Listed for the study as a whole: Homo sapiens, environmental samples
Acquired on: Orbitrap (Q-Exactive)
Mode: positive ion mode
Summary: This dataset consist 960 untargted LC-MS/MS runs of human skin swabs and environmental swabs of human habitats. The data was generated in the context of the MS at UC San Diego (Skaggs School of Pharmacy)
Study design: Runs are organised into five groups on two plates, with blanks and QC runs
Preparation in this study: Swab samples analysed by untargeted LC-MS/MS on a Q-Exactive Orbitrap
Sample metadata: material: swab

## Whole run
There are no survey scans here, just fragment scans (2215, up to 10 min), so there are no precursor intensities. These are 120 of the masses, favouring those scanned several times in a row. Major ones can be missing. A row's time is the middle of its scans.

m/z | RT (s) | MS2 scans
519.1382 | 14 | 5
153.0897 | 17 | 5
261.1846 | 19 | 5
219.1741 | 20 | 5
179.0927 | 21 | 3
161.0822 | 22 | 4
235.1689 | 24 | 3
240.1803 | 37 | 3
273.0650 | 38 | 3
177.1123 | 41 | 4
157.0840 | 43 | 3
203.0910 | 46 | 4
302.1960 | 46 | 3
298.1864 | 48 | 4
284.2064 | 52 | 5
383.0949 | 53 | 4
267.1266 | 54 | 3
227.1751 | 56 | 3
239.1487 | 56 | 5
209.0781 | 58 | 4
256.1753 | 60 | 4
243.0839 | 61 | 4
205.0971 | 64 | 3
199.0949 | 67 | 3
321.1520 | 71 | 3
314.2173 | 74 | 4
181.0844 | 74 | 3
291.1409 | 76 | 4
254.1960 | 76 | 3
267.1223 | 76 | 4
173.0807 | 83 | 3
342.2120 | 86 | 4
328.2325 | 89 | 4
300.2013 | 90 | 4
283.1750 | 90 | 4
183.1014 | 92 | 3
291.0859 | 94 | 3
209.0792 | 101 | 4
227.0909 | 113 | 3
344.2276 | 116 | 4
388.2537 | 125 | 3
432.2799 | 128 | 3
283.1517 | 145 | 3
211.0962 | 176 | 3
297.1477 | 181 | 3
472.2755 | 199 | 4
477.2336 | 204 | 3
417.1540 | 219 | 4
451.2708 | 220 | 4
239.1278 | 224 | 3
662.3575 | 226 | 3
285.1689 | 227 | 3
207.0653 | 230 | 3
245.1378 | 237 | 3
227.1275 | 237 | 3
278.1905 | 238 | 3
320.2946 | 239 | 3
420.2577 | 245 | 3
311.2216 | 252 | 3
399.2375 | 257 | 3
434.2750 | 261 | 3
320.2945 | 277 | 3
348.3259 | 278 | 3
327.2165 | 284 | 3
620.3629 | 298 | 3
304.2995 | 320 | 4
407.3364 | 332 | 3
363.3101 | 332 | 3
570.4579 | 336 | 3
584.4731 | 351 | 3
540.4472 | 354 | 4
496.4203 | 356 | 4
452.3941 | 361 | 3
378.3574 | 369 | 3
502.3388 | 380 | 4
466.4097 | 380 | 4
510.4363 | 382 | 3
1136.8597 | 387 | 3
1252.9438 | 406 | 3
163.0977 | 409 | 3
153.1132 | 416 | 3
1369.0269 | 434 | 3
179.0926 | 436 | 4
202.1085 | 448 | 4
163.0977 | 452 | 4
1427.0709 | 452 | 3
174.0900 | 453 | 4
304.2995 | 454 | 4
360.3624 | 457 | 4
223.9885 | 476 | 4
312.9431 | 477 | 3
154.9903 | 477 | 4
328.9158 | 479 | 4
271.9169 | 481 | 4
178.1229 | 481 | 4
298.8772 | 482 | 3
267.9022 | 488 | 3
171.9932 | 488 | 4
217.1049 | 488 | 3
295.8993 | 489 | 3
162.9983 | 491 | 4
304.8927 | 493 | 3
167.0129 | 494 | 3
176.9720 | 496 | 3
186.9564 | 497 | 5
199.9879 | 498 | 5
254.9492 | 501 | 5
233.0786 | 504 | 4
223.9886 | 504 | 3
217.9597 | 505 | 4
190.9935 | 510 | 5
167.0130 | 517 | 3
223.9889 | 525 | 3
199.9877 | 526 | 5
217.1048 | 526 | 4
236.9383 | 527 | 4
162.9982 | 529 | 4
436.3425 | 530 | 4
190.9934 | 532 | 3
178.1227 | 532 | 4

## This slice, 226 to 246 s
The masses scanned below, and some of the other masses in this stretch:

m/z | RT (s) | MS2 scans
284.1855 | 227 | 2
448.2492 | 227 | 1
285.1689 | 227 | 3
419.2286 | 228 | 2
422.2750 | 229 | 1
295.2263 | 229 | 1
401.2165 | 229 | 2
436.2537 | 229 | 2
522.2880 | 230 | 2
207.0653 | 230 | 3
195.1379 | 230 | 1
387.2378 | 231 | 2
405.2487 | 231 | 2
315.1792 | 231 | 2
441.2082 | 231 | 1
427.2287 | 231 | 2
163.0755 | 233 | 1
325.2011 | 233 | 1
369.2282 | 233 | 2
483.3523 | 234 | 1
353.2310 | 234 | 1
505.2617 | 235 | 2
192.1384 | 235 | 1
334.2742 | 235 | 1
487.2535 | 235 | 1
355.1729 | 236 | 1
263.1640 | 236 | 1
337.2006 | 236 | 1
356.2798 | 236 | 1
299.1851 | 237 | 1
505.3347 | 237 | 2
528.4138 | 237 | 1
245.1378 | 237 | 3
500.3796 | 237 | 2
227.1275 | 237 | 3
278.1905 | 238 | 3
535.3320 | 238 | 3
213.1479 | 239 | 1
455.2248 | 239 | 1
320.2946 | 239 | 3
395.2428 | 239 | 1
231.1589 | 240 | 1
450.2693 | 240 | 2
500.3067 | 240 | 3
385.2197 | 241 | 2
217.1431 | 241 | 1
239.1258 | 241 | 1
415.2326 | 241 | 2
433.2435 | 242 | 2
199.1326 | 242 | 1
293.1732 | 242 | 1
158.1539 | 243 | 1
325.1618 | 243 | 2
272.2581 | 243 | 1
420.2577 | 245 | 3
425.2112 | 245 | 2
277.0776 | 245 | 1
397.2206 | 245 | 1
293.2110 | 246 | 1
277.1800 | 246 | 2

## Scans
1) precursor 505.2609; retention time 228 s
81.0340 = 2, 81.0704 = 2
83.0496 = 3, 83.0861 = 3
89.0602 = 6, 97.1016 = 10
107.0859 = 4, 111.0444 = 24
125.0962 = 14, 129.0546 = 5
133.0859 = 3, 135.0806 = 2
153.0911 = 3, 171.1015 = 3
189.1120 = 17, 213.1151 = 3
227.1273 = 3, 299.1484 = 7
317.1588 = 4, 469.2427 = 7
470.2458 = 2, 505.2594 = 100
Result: By mass alone: 135.0806 C9H11O+, 129.0546 C6H9O3+, 125.0962 C8H13O+, 111.0444 C6H7O2+, 107.0859 C8H11+, 97.1016 C7H13+, 89.0602 C4H9O2+, 83.0861 C6H11+, 83.0496 C5H7O+, 81.0704 C6H9+, 81.0340 C5H5O+. Commonly read as 89.0602 (polyethylene glycol unit), though other structures fit. Formula: undetermined. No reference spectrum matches.

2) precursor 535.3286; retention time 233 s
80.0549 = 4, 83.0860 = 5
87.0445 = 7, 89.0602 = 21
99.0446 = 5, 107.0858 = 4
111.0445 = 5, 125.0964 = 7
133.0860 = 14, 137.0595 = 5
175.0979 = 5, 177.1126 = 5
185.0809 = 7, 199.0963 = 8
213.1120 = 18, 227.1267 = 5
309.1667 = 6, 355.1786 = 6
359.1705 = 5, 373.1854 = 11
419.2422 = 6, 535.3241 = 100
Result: By mass alone: 125.0964 C8H13O+, 111.0445 C6H7O2+, 107.0858 C8H11+, 99.0446 C5H7O2+, 89.0602 C4H9O2+, 87.0445 C4H7O2+, 83.0860 C6H11+. Commonly read as 89.0602 (polyethylene glycol unit), though other structures fit. Formula: undetermined. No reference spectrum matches.

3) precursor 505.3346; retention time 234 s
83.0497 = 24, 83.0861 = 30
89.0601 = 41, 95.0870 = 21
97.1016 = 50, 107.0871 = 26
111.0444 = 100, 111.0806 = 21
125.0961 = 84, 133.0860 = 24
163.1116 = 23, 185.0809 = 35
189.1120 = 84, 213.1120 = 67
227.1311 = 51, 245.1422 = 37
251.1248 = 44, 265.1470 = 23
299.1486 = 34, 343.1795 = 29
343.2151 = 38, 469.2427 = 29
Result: By mass alone: 125.0961 C8H13O+, 111.0806 C7H11O+, 111.0444 C6H7O2+, 97.1016 C7H13+, 89.0601 C4H9O2+, 83.0861 C6H11+, 83.0497 C5H7O+. Commonly read as 89.0601 (polyethylene glycol unit), though other structures fit. Formula: undetermined. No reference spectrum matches.

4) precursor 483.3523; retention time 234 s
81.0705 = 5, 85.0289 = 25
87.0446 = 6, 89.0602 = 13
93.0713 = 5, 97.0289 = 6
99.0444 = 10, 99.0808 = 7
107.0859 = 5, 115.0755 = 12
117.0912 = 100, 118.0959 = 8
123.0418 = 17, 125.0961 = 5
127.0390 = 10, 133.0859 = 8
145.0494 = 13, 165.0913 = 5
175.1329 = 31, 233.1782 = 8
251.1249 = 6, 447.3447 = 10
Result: Tentatively PPG (8), CC(O)COC(C)COC(C)COC(C)COC(C)COC(C)COC(C)COC(C)CO (C24H50O9, [M+H]+). Likely class: Organooxygen compounds. A better scan would help confirm this.
Possible structures for C24H50O9 [M+H]+ (probability): PPG (8), CC(O)COC(C)COC(C)COC(C)COC(C)COC(C)COC(C)COC(C)CO 0.58; OCCCOCCCOCCCOCCCOCCCOCCCOCCCOCCCO 0.03; none of these 0.39
Assigned peaks: 81.0705 C6H9+; 85.0289 C4H5O2+; 87.0446 C4H7O2+; 89.0602 C4H9O2+; 97.0289 C5H5O2+; 99.0444 C5H7O2+; 99.0808 C6H11O+; 107.0859 C8H11+; 115.0755 C6H11O2+; 117.0912 C6H13O2+; 125.0961 C8H13O+; 127.0390 C6H7O3+; 145.0494 C6H9O4+; 165.0913 C10H13O2+; 175.1329 C9H19O3+

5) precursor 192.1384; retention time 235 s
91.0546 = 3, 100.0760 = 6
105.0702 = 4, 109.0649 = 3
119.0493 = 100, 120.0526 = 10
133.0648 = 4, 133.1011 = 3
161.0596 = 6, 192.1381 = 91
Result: Composition C12H18NO+; not identified further.
Assigned peaks: 100.0760 C5H10NO+ (loss of C7H8); 119.0493 C8H7O+ (loss of C4H11N); 133.0648 C9H9O+ (loss of C3H9N); 192.1381 precursor

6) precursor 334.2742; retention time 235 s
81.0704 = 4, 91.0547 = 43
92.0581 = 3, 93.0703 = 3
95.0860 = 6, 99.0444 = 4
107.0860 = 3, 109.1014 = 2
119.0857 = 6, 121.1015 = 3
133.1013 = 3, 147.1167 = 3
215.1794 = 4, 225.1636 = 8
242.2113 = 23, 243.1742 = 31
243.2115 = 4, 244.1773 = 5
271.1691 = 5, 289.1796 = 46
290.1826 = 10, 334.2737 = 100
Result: C21H36NO2+; most likely C21H36NO2 as [M]+. No structure assigned.

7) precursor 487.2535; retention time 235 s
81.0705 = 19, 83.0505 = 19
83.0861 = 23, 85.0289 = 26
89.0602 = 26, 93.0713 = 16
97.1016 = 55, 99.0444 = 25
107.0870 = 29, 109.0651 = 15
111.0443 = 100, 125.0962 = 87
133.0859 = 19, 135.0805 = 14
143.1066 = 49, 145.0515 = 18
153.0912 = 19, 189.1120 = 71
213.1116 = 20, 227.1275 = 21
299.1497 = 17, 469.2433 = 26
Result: Best ion formula, uncertain: C24H39O10+.
Assigned peaks: 81.0705 C6H9+; 83.0861 C6H11+; 85.0289 C4H5O2+; 89.0602 C4H9O2+; 97.1016 C7H13+; 99.0444 C5H7O2+; 109.0651 C7H9O+; 111.0443 C6H7O2+; 125.0962 C8H13O+; 135.0805 C9H11O+; 143.1066 C8H15O2+; 153.0912 C9H13O2+; 189.1120 C9H17O4+; 213.1116 C11H17O4+; 227.1275 C12H19O4+; 299.1497 C15H23O6+; 469.2433 C24H37O9+ (loss of H2O)

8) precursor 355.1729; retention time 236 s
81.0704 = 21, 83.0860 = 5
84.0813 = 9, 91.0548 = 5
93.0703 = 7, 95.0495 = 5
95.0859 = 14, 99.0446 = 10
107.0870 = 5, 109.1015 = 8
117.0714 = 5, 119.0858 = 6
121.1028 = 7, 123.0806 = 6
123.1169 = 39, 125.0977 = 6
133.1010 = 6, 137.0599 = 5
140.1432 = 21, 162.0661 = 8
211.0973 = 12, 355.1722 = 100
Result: By mass alone: 140.1432 C9H18N+, 123.1169 C9H15+, 123.0806 C8H11O+, 119.0858 C9H11+, 109.1015 C8H13+, 99.0446 C5H7O2+, 95.0859 C7H11+, 95.0495 C6H7O+, 93.0703 C7H9+, 91.0548 C7H7+, 84.0813 C5H10N+, 83.0860 C6H11+, 81.0704 C6H9+. Commonly read as 84.0813 (lysine or pipecolate immonium), though other structures fit. Formula: undetermined. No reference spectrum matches.

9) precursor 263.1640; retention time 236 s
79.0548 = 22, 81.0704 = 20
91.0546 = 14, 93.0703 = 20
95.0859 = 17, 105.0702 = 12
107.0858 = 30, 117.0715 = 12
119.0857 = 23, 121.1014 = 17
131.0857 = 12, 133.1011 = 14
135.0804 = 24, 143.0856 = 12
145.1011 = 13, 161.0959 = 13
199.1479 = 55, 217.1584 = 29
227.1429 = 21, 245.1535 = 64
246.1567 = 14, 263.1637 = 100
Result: Composition C16H23O3+; not identified further.
Assigned peaks: 79.0548 C6H7+; 81.0704 C6H9+; 91.0546 C7H7+; 93.0703 C7H9+; 95.0859 C7H11+; 105.0702 C8H9+; 107.0858 C8H11+; 119.0857 C9H11+; 121.1014 C9H13+; 131.0857 C10H11+; 135.0804 C9H11O+; 143.0856 C11H11+; 145.1011 C11H13+; 161.0959 C11H13O+; 199.1479 C15H19+ (loss of CH2O2 + H2O); 217.1584 C15H21O+ (loss of CH2O2); 227.1429 C16H19O+ (loss of 2 H2O); 245.1535 C16H21O2+ (loss of H2O); 263.1637 precursor

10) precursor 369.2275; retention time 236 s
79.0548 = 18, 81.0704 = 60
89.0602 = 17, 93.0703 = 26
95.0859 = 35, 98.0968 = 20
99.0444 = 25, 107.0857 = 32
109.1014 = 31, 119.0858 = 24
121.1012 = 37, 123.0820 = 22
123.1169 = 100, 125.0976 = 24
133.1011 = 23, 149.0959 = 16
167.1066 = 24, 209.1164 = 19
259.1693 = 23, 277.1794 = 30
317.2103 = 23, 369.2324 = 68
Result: By mass alone: 123.1169 C9H15+, 121.1012 C9H13+, 119.0858 C9H11+, 109.1014 C8H13+, 107.0857 C8H11+, 99.0444 C5H7O2+, 98.0968 C6H12N+, 95.0859 C7H11+, 93.0703 C7H9+, 89.0602 C4H9O2+, 81.0704 C6H9+, 79.0548 C6H7+. Commonly read as 89.0602 (polyethylene glycol unit), though other structures fit. Formula: undetermined. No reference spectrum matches.

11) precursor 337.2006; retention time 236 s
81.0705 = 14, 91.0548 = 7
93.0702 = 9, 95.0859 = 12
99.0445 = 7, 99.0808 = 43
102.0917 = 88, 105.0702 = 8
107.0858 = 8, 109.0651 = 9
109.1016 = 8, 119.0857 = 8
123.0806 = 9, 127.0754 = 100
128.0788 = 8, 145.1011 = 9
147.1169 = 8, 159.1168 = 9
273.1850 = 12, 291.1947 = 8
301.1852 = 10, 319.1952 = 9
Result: Precursor loses CH2O2 + H2O to 273.1850. By mass alone: 159.1168 C12H15+, 147.1169 C11H15+, 145.1011 C11H13+, 127.0754 C7H11O2+, 123.0806 C8H11O+, 119.0857 C9H11+, 109.1016 C8H13+, 109.0651 C7H9O+, 107.0858 C8H11+, 105.0702 C8H9+, 102.0917 C5H12NO+, 99.0808 C6H11O+, 99.0445 C5H7O2+, 95.0859 C7H11+, 93.0702 C7H9+, 91.0548 C7H7+, 81.0705 C6H9+. Formula: undetermined. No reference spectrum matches.

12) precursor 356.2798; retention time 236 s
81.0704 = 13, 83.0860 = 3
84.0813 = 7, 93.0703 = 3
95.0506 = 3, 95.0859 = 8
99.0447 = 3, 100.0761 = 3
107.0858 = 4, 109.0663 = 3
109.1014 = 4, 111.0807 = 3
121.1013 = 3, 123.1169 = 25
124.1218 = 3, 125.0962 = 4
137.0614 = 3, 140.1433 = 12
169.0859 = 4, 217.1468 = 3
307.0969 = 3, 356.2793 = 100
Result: Best ion formula, uncertain: C20H38NO4+. A better scan would help confirm this.
Assigned peaks: 81.0704 C6H9+; 83.0860 C6H11+; 93.0703 C7H9+; 95.0859 C7H11+; 99.0447 C5H7O2+; 107.0858 C8H11+; 109.1014 C8H13+; 111.0807 C7H11O+; 121.1013 C9H13+; 123.1169 C9H15+; 125.0962 C8H13O+; 169.0859 C9H13O3+; 356.2793 precursor

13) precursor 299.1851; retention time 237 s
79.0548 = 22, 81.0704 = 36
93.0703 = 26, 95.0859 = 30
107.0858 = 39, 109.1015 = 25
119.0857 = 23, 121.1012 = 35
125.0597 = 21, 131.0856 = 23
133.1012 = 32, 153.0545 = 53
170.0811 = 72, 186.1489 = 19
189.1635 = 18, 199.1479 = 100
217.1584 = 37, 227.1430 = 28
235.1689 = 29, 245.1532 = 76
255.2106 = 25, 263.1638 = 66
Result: Composition C16H27O5+; not identified further.
Assigned peaks: 79.0548 C6H7+; 81.0704 C6H9+; 93.0703 C7H9+; 95.0859 C7H11+; 107.0858 C8H11+; 109.1015 C8H13+; 119.0857 C9H11+; 121.1012 C9H13+; 125.0597 C7H9O2+; 131.0856 C10H11+; 153.0545 C8H9O3+; 189.1635 C14H21+; 199.1479 C15H19+; 217.1584 C15H21O+; 227.1430 C16H19O+; 235.1689 C15H23O2+ (loss of CH2O2 + H2O); 245.1532 C16H21O2+ (loss of 3 H2O); 263.1638 C16H23O3+ (loss of 2 H2O)

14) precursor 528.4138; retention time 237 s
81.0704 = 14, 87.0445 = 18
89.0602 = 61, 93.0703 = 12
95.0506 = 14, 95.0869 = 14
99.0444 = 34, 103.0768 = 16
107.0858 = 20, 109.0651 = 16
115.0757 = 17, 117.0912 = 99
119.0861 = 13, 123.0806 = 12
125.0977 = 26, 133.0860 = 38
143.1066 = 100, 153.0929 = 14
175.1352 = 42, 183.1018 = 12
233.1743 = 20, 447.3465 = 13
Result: By mass alone: 123.0806 C8H11O+, 119.0861 C9H11+, 117.0912 C6H13O2+, 115.0757 C6H11O2+, 109.0651 C7H9O+, 107.0858 C8H11+, 99.0444 C5H7O2+, 93.0703 C7H9+, 89.0602 C4H9O2+, 87.0445 C4H7O2+, 81.0704 C6H9+. Commonly read as 89.0602 (polyethylene glycol unit), though other structures fit. Formula: undetermined. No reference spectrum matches.

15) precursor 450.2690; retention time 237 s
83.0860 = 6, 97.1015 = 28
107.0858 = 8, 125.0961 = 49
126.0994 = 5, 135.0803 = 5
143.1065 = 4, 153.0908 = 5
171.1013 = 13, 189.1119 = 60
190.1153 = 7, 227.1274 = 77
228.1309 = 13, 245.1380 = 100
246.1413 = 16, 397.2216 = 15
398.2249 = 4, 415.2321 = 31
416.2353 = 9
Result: Best ion formula, uncertain: C21H40NO9+.
Assigned peaks: 83.0860 C6H11+; 97.1015 C7H13+; 107.0858 C8H11+; 125.0961 C8H13O+; 135.0803 C9H11O+; 143.1065 C8H15O2+; 153.0908 C9H13O2+; 171.1013 C9H15O3+; 189.1119 C9H17O4+; 227.1274 C12H19O4+; 245.1380 C12H21O5+; 397.2216 C21H33O7+ (loss of 2 H2O + NH3); 415.2321 C21H35O8+ (loss of H2O + NH3)

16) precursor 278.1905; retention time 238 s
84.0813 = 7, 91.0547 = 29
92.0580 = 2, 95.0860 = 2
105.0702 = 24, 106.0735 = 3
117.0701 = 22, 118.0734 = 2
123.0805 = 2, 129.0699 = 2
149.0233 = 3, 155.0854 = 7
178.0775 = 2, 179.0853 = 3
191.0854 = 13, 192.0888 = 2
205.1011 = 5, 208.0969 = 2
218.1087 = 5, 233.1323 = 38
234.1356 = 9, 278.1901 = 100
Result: Composition C20H24N+; not identified further. Likely class: Dibenzocycloheptenes.
Assigned peaks: 84.0813 C5H10N+; 91.0547 C7H7+; 95.0860 C7H11+; 105.0702 C8H9+; 117.0701 C9H9+; 129.0699 C10H9+; 155.0854 C12H11+; 179.0853 C14H11+ (loss of C6H13N); 191.0854 C15H11+ (loss of C5H13N); 205.1011 C16H13+ (loss of C4H11N); 218.1087 C17H14+•; 233.1323 C18H17+ (loss of C2H7N); 278.1901 precursor

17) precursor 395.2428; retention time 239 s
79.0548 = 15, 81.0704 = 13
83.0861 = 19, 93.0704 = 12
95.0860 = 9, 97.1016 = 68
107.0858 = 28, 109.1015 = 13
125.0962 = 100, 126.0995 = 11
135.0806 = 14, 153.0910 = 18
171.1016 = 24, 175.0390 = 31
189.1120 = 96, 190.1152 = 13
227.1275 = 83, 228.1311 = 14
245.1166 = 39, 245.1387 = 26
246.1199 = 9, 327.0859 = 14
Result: Best ion formula, uncertain: C22H35O6+. The call may need more than this one scan.
Assigned peaks: 79.0548 C6H7+; 81.0704 C6H9+; 83.0861 C6H11+; 93.0704 C7H9+; 95.0860 C7H11+; 97.1016 C7H13+; 107.0858 C8H11+; 109.1015 C8H13+; 125.0962 C8H13O+; 135.0806 C9H11O+; 153.0910 C9H13O2+; 171.1016 C9H15O3+; 175.0390 C10H7O3+; 189.1120 C9H17O4+; 227.1275 C12H19O4+; 245.1387 C12H21O5+

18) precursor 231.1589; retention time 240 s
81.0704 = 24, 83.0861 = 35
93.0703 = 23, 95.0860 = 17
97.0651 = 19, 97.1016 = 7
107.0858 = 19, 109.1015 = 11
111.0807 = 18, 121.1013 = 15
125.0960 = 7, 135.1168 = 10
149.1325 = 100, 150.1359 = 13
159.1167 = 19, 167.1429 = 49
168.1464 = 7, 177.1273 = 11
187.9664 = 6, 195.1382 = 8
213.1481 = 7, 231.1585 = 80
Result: Level 2: Dodecanedioic acid | C12H22O4 | [M+H]+ | O=C(O)CCCCCCCCCCC(=O)O The spectrum does not place double bonds or branches. Belongs to Fatty Acyls.
Assigned peaks: 81.0704 C6H9+; 83.0861 C6H11+; 93.0703 C7H9+; 95.0860 C7H11+; 97.0651 C6H9O+; 97.1016 C7H13+; 107.0858 C8H11+; 109.1015 C8H13+; 111.0807 C7H11O+; 121.1013 C9H13+; 125.0960 C8H13O+; 135.1168 C10H15+; 149.1325 C11H17+; 159.1167 C12H15+; 167.1429 C11H19O+ (loss of CH2O2 + H2O); 177.1273 C12H17O+ (loss of 3 H2O); 195.1382 C12H19O2+ (loss of 2 H2O); 213.1481 C12H21O3+ (loss of H2O); 231.1585 precursor

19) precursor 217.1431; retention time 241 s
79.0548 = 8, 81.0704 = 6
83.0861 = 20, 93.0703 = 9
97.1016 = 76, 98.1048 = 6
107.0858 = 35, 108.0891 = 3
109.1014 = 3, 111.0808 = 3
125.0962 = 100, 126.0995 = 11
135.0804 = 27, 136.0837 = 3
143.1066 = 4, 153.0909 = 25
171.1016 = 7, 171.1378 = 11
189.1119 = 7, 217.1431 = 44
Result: Composition C11H21O4+; not identified further.
Assigned peaks: 79.0548 C6H7+; 81.0704 C6H9+; 83.0861 C6H11+; 93.0703 C7H9+; 97.1016 C7H13+; 107.0858 C8H11+; 125.0962 C8H13O+ (loss of C3H8O3); 135.0804 C9H11O+; 143.1066 C8H15O2+ (loss of C3H6O2); 153.0909 C9H13O2+; 171.1016 C9H15O3+ (loss of C2H6O); 171.1378 C10H19O2+ (loss of CH2O2); 189.1119 C9H17O4+ (loss of C2H4); 217.1431 precursor

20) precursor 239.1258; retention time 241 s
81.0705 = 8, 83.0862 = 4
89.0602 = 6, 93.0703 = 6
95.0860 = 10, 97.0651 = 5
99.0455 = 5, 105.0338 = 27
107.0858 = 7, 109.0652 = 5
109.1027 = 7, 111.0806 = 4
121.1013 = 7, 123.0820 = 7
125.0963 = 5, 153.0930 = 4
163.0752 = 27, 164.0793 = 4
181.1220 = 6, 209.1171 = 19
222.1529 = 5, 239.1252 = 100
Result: C11H20NaO4+; most likely C11H20O4 as [M+Na]+. No structure assigned. Another ion of the same compound would help confirm this.
Assigned peaks: 81.0705 C6H9+; 83.0862 C6H11+; 89.0602 C4H9O2+; 93.0703 C7H9+; 95.0860 C7H11+; 97.0651 C6H9O+; 105.0338 C7H5O+; 107.0858 C8H11+; 109.0652 C7H9O+; 111.0806 C7H11O+; 121.1013 C9H13+; 125.0963 C8H13O+; 181.1220 C11H17O2+; 239.1252 precursor

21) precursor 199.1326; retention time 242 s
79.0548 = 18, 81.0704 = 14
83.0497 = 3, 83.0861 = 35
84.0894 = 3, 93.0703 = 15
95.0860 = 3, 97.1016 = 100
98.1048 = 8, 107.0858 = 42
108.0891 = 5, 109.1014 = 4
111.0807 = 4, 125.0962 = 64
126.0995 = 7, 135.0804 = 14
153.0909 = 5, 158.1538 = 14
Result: Elutes with scan 20, and together they fit one molecule, C11H20O4, as [M+Na]+ there and [M+H-H2O]+ here. The ion is then C11H19O3+.
Possible structures for C11H20O4 [M+H-H2O]+ (probability): azelaic acid monoethyl ester, CCOC(=O)CCCCCCCC(=O)O 0.30; none of these 0.70
Assigned peaks: 79.0548 C6H7+; 81.0704 C6H9+; 83.0861 C6H11+; 93.0703 C7H9+; 97.1016 C7H13+; 107.0858 C8H11+ (loss of C3H8O3); 111.0807 C7H11O+ (loss of C4H8O2); 125.0962 C8H13O+ (loss of C3H6O2); 135.0804 C9H11O+; 153.0909 C9H13O2+ (loss of C2H6O)

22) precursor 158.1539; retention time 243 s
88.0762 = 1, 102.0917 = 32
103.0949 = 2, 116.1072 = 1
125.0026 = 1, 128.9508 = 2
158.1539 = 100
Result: C9H20NO+; most likely C9H19NO as [M+H]+. No structure assigned.
Assigned peaks: 102.0917 C5H12NO+ (loss of C4H8); 158.1539 precursor

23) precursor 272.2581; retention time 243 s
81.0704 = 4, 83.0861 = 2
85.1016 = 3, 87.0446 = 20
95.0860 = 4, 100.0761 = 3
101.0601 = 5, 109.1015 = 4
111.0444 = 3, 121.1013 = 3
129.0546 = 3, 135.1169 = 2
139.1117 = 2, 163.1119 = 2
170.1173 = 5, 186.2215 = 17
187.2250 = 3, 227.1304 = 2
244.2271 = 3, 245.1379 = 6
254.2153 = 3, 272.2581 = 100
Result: Composition C16H34NO2+; not identified further.
Possible structures for C16H34NO2 [M]+ (probability): 3-carboxypropyl-decyl-dimethylazanium, CCCCCCCCCC[N+](C)(C)CCCC(=O)O 0.23; none of these 0.77
Assigned peaks: 81.0704 C6H9+; 83.0861 C6H11+; 85.1016 C6H13+; 87.0446 C4H7O2+; 95.0860 C7H11+; 100.0761 C5H10NO+; 101.0601 C5H9O2+; 109.1015 C8H13+; 121.1013 C9H13+; 135.1169 C10H15+; 139.1117 C9H15O+; 186.2215 C12H28N+ (loss of C4H6O2); 244.2271 C14H30NO2+ (loss of C2H4); 272.2581 precursor

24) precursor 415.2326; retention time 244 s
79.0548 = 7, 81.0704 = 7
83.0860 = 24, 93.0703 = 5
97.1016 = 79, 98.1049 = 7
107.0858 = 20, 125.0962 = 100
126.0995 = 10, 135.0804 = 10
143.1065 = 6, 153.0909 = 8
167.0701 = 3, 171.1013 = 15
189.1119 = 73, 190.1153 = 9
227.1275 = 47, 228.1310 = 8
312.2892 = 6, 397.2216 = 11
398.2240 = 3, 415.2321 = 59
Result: Composition C21H35O8+; not identified further.
Assigned peaks: 79.0548 C6H7+; 81.0704 C6H9+; 83.0860 C6H11+; 93.0703 C7H9+; 97.1016 C7H13+; 107.0858 C8H11+; 125.0962 C8H13O+; 135.0804 C9H11O+; 143.1065 C8H15O2+; 153.0909 C9H13O2+; 171.1013 C9H15O3+; 189.1119 C9H17O4+; 227.1275 C12H19O4+; 397.2216 C21H33O7+ (loss of H2O); 415.2321 precursor

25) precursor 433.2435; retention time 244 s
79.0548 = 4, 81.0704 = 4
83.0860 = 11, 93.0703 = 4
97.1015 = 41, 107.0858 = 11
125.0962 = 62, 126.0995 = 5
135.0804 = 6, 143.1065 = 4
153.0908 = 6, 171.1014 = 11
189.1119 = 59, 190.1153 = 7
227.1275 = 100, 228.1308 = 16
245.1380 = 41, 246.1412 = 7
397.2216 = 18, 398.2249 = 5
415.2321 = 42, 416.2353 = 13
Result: Best ion formula, uncertain: C21H37O9+.
Assigned peaks: 81.0704 C6H9+; 83.0860 C6H11+; 97.1015 C7H13+; 107.0858 C8H11+; 125.0962 C8H13O+; 135.0804 C9H11O+; 143.1065 C8H15O2+; 153.0908 C9H13O2+; 171.1014 C9H15O3+; 189.1119 C9H17O4+; 227.1275 C12H19O4+; 245.1380 C12H21O5+; 397.2216 C21H33O7+ (loss of 2 H2O); 415.2321 C21H35O8+ (loss of H2O)

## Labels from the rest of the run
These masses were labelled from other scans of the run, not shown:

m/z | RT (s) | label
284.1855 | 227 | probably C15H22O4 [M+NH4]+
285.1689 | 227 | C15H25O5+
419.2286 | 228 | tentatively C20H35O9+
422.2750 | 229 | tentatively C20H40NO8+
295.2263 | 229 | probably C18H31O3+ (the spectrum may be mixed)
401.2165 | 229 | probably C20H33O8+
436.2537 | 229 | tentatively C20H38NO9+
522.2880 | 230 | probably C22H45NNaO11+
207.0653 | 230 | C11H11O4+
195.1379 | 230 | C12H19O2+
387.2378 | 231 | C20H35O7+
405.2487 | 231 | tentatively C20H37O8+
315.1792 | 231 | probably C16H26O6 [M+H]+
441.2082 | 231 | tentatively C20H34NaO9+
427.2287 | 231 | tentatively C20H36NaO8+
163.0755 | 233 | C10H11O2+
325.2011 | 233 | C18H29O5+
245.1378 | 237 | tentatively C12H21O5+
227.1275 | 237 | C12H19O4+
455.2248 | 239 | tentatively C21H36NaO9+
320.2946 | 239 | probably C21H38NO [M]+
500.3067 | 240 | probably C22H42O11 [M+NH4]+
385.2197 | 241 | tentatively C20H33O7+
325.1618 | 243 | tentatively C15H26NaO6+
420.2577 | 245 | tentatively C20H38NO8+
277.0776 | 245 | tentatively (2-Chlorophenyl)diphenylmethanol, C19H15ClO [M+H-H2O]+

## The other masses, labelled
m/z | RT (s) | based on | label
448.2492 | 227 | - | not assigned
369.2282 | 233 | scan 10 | not assigned
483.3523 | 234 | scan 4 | tentatively PPG (8), C24H50O9 [M+H]+, usually a lab contaminant
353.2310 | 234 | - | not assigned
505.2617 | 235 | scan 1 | not assigned
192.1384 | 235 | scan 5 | C12H18NO+
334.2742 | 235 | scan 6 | probably C21H36NO2 [M]+
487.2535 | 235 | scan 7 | tentatively C24H39O10+
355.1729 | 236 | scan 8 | not assigned
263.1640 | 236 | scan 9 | C16H23O3+
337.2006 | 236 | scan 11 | not assigned
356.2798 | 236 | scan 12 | tentatively C20H38NO4+
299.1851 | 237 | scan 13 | C16H27O5+
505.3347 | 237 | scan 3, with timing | probably [M+Na]+ of the molecule that gives 483.3523 (tentatively PPG (8)), usually a lab contaminant
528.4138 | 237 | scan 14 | not assigned
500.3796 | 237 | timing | probably [M+NH4]+ of the molecule that gives 483.3523 (tentatively PPG (8)), usually a lab contaminant
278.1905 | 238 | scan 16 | C20H24N+
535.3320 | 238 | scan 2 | not assigned
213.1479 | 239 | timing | probably [M+H-H2O]+ of the molecule that gives 231.1589 (putatively Dodecanedioic acid or an isomer)
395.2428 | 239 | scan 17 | tentatively C22H35O6+
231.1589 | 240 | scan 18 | putatively Dodecanedioic acid or an isomer, C12H22O4 [M+H]+
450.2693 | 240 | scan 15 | tentatively C21H40NO9+
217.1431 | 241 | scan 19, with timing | probably [M+H]+ of the molecule that gives 239.1258 (C11H20O4)
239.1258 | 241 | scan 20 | probably C11H20O4 [M+Na]+
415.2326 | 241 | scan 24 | C21H35O8+
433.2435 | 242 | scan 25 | tentatively C21H37O9+
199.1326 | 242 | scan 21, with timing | probably [M+H-H2O]+ of the molecule that gives 239.1258 (C11H20O4)
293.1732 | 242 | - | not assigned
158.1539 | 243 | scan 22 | probably C9H19NO [M+H]+
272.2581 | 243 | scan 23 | C16H34NO2+
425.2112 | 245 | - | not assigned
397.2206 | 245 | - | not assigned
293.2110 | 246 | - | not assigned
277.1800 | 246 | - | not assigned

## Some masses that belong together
- At 234 s, 3 masses probably come from one molecule, tentatively PPG (8) (C24H50O9), usually a lab contaminant: 483.3523 [M+H]+, 505.3347 [M+Na]+ and 500.3796 [M+NH4]+.
- At 240 s, 2 masses probably come from one molecule, putatively Dodecanedioic acid or an isomer (C12H22O4): 231.1589 [M+H]+ and 213.1479 [M+H-H2O]+.
- At 241 s, 3 masses probably come from one molecule, C11H20O4: 239.1258 [M+Na]+, 217.1431 [M+H]+ and 199.1326 [M+H-H2O]+.